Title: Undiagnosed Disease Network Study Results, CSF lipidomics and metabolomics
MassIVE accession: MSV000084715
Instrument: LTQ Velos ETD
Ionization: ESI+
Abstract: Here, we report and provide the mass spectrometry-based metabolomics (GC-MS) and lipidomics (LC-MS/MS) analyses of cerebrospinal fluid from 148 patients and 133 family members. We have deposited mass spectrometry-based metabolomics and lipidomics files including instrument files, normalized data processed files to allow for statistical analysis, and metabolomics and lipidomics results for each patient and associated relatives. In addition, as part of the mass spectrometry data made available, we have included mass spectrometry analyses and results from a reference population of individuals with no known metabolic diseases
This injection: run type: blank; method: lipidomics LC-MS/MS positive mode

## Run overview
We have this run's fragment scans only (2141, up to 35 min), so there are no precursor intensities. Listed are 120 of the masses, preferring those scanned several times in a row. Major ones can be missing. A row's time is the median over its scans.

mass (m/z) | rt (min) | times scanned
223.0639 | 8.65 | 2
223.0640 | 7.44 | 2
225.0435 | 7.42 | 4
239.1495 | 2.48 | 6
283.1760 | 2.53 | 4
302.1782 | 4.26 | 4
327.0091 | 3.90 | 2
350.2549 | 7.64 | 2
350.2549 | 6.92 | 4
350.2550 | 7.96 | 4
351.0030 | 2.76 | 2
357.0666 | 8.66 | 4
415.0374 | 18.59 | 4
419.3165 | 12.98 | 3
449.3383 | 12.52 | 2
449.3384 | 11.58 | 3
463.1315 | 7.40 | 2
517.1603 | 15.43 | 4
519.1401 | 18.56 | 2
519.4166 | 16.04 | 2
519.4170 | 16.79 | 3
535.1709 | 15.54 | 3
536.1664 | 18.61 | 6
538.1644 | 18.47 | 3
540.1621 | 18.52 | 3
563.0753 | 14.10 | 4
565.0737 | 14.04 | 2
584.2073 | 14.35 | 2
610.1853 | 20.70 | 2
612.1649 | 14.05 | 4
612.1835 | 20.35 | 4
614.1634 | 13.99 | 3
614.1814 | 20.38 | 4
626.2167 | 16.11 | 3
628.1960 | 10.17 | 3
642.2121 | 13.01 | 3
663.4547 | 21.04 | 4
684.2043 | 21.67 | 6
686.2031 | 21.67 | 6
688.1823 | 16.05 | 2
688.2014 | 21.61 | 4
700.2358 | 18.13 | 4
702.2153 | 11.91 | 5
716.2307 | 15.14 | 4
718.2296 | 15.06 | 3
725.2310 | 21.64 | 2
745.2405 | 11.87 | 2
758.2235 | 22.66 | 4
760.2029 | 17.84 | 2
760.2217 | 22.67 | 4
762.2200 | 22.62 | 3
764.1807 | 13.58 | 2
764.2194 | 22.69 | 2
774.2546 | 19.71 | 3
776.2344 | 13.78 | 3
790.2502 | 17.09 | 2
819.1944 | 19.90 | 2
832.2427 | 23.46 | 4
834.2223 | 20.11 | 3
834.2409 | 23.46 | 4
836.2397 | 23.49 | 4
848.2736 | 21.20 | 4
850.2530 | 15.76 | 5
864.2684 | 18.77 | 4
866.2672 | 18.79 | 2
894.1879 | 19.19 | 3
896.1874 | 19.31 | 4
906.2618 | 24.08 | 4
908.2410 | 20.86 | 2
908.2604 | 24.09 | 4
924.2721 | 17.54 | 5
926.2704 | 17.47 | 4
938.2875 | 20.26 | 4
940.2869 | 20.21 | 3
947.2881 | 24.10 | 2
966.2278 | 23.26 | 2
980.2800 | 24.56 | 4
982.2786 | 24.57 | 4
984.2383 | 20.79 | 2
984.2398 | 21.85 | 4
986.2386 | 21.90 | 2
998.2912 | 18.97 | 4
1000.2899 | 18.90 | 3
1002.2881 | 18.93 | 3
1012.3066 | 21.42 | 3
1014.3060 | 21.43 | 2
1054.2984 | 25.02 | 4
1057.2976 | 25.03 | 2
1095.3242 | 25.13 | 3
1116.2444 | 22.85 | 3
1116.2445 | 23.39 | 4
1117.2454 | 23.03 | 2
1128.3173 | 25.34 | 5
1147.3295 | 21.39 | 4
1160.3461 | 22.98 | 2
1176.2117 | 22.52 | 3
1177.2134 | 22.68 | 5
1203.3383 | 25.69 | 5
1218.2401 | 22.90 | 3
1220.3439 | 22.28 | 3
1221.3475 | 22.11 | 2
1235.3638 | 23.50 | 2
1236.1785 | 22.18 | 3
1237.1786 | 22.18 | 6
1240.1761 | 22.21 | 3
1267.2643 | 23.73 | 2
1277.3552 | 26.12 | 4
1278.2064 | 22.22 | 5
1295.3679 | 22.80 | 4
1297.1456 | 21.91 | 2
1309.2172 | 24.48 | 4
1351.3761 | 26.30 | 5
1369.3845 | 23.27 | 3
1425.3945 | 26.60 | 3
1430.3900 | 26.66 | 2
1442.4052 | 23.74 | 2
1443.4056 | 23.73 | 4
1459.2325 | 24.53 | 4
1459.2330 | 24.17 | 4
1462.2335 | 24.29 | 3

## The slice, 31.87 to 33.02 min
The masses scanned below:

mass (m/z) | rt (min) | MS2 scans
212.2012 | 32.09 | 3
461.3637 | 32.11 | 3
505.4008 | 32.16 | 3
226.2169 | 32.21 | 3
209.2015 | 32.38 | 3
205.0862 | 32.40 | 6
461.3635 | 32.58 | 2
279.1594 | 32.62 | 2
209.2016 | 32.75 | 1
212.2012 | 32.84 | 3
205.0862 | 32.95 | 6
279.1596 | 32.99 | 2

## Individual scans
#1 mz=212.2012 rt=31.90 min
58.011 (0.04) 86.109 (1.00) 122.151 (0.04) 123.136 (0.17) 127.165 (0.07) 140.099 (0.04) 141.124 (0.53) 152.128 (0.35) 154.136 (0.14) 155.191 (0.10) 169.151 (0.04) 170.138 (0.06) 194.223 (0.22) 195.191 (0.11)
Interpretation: Tentative composition C13H26NO+.

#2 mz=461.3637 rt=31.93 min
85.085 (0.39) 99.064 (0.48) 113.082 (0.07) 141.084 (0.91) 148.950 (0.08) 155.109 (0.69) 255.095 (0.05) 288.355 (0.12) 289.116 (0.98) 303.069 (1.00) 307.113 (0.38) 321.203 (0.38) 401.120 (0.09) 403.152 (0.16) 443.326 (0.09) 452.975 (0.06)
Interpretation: Tentative composition C29H49O4+. Another ion of the same compound would help confirm this. Much of the strong signal is not assigned to this ion.

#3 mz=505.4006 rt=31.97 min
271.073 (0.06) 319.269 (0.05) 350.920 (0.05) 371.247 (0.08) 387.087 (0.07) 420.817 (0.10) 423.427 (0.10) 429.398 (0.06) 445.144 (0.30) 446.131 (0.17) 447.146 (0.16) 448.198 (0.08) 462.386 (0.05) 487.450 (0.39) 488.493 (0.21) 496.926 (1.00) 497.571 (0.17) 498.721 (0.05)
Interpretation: Tentative composition C30H53N2O4+. A better scan would help confirm this.

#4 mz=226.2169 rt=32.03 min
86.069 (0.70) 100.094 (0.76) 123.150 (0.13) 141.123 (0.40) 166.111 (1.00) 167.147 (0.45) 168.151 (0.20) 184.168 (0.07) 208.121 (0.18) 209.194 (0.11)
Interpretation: Tentative composition C14H28NO+. A better scan would help confirm this. Much of the strong signal is not assigned to this ion.

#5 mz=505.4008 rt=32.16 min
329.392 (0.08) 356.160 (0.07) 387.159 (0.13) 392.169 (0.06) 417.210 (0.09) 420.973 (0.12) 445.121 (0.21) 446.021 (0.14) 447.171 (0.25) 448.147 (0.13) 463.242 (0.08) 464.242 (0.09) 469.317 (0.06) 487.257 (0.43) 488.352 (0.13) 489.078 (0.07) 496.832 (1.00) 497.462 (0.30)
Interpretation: Tentative composition C30H53N2O4+. A better scan would help confirm this. Much of the strong signal is not assigned to this ion.

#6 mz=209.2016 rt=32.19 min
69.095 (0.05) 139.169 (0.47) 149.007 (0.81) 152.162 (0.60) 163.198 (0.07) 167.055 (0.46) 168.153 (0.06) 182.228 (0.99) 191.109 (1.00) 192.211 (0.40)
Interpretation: Tentative composition C13H25N2+. A better scan would help confirm this.

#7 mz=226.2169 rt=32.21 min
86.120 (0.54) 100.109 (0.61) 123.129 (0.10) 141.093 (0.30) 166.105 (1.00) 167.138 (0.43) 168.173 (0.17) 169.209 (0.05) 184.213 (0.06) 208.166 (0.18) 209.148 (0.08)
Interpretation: Tentative composition C14H28NO+. A better scan would help confirm this. Much of the strong signal is not assigned to this ion.

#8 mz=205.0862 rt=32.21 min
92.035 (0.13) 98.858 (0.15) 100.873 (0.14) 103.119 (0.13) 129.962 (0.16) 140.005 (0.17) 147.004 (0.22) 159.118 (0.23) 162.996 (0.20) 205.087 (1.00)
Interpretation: Tentative composition C12H13O3+. A better scan would help confirm this.

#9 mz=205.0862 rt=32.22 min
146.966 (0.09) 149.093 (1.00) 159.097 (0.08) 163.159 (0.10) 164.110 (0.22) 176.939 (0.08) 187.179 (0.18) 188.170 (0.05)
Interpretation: Tentative composition C12H13O3+. A better scan would help confirm this. Much of the strong signal is not assigned to this ion.

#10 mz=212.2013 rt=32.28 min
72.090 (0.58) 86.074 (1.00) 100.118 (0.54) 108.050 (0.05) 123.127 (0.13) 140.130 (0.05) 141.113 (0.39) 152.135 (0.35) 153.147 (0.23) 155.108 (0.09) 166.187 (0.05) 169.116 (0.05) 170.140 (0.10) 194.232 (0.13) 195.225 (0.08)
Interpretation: Tentative composition C13H26NO+.

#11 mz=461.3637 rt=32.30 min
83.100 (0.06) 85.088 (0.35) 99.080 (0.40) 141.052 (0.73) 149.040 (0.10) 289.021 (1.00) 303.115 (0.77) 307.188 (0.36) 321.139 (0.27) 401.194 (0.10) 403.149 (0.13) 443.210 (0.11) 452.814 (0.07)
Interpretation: Tentative composition C29H49O4+. Another ion of the same compound would help confirm this. Much of the strong signal is not assigned to this ion.

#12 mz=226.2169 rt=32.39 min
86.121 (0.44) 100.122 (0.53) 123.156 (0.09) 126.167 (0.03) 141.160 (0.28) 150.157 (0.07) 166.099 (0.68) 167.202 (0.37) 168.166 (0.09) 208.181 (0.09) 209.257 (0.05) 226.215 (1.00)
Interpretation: Tentative composition C14H28NO+. A better scan would help confirm this. Much of the strong signal is not assigned to this ion.

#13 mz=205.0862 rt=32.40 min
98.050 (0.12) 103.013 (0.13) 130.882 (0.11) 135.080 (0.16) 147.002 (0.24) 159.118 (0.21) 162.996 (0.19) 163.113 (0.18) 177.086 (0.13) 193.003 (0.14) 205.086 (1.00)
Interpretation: Tentative composition C12H13O3+. A better scan would help confirm this.

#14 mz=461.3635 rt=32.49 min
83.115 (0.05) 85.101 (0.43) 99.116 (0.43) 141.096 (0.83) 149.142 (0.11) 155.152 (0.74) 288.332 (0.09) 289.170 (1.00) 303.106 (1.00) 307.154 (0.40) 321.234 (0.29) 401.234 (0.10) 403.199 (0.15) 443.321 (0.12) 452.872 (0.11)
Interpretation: Tentative composition C29H49O4+. Another ion of the same compound would help confirm this. Much of the strong signal is not assigned to this ion.

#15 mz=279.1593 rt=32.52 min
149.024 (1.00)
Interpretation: Likely formula C16H22O4 ([M+H]+, ion C16H23O4+). (p = 0.77). Likely class: Benzene and substituted derivatives.
Peak formulas, by exact mass:
  149.024: C8H5O3+
Chance of each structure for C16H22O4 [M+H]+:
  Diisobutyl phthalate, CC(C)COC(=O)c1ccccc1C(=O)OCC(C)C, p=26%
  Dibutyl phthalate, CCCCOC(=O)c1ccccc1C(=O)OCCCC, p=5%
  Octyl hydrogen phthalate, CCCCCCCCOC(=O)c1ccccc1C(=O)O, p=5%
  something else, p=64%

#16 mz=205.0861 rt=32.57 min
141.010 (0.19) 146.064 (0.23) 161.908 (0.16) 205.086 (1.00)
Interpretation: Tentative composition C12H13O3+. A better scan would help confirm this.

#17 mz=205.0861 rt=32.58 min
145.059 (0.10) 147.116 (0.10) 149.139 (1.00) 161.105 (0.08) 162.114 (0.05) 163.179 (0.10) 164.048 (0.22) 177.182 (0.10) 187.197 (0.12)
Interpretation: Tentative composition C12H13O3+. A better scan would help confirm this. Much of the strong signal is not assigned to this ion.

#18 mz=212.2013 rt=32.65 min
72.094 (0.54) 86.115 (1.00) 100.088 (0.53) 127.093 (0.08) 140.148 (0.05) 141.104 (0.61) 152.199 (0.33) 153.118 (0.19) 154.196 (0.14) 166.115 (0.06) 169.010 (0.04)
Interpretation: Tentative composition C13H26NO+. A better scan would help confirm this.

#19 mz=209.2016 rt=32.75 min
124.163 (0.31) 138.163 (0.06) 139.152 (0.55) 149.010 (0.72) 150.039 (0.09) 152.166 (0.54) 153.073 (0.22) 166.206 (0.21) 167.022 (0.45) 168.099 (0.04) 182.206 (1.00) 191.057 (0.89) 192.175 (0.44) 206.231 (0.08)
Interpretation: The ion is C13H25N2+. A better scan would help confirm this.

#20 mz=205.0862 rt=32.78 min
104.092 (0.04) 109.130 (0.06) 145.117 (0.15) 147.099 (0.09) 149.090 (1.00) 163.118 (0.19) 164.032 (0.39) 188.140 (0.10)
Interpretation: Tentative composition C12H13O3+. A better scan would help confirm this. Much of the strong signal is not assigned to this ion.

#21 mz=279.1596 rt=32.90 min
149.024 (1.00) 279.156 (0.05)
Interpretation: Likely formula C16H22O4 ([M+H]+, ion C16H23O4+). (p = 0.78). Likely class: Benzene and substituted derivatives. A better scan would help confirm this.
Peak formulas, by exact mass:
  149.024: C8H5O3+
Chance of each structure for C16H22O4 [M+H]+:
  Dibutyl phthalate, CCCCOC(=O)c1ccccc1C(=O)OCCCC, p=31%
  Diisobutyl phthalate, CC(C)COC(=O)c1ccccc1C(=O)OCC(C)C, p=5%
  Octyl hydrogen phthalate, CCCCCCCCOC(=O)c1ccccc1C(=O)O, p=4%
  something else, p=60%

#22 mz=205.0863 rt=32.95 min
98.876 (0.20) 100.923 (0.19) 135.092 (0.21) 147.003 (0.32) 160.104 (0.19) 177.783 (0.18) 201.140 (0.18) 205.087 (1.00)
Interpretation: Tentative composition C12H13O3+. A better scan would help confirm this.

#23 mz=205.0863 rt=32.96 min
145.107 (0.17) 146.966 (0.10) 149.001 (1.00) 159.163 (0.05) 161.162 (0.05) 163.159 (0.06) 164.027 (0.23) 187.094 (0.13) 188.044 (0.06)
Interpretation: Tentative composition C12H13O3+. A better scan would help confirm this. Much of the strong signal is not assigned to this ion.

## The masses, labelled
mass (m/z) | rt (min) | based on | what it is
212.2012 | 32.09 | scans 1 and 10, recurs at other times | tentatively C13H26NO+ (perhaps background, or a peak's tail)
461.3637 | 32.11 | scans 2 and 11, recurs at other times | tentatively C29H49O4+ (the spectrum may be mixed) (perhaps background, or a peak's tail)
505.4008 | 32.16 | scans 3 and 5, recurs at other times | tentatively C30H53N2O4+ (perhaps background, or a peak's tail)
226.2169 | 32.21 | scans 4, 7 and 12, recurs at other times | tentatively C14H28NO+ (the spectrum may be mixed) (perhaps background, or a peak's tail)
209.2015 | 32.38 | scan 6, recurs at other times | tentatively C13H25N2+ (perhaps background, or a peak's tail)
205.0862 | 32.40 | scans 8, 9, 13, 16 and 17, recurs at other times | tentatively C12H13O3+ (perhaps background, or a peak's tail)
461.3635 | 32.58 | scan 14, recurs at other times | tentatively C29H49O4+ (the spectrum may be mixed) (perhaps background, or a peak's tail)
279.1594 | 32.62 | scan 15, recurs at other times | probably C16H22O4 [M+H]+ (perhaps background, or a peak's tail)
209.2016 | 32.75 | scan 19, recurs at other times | probably C13H25N2+ (perhaps background, or a peak's tail)
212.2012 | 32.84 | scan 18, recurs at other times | tentatively C13H26NO+ (perhaps background, or a peak's tail)
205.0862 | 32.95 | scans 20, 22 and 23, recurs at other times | tentatively C12H13O3+ (the spectrum may be mixed) (perhaps background, or a peak's tail)
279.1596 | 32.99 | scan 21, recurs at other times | probably C16H22O4 [M+H]+ (perhaps background, or a peak's tail)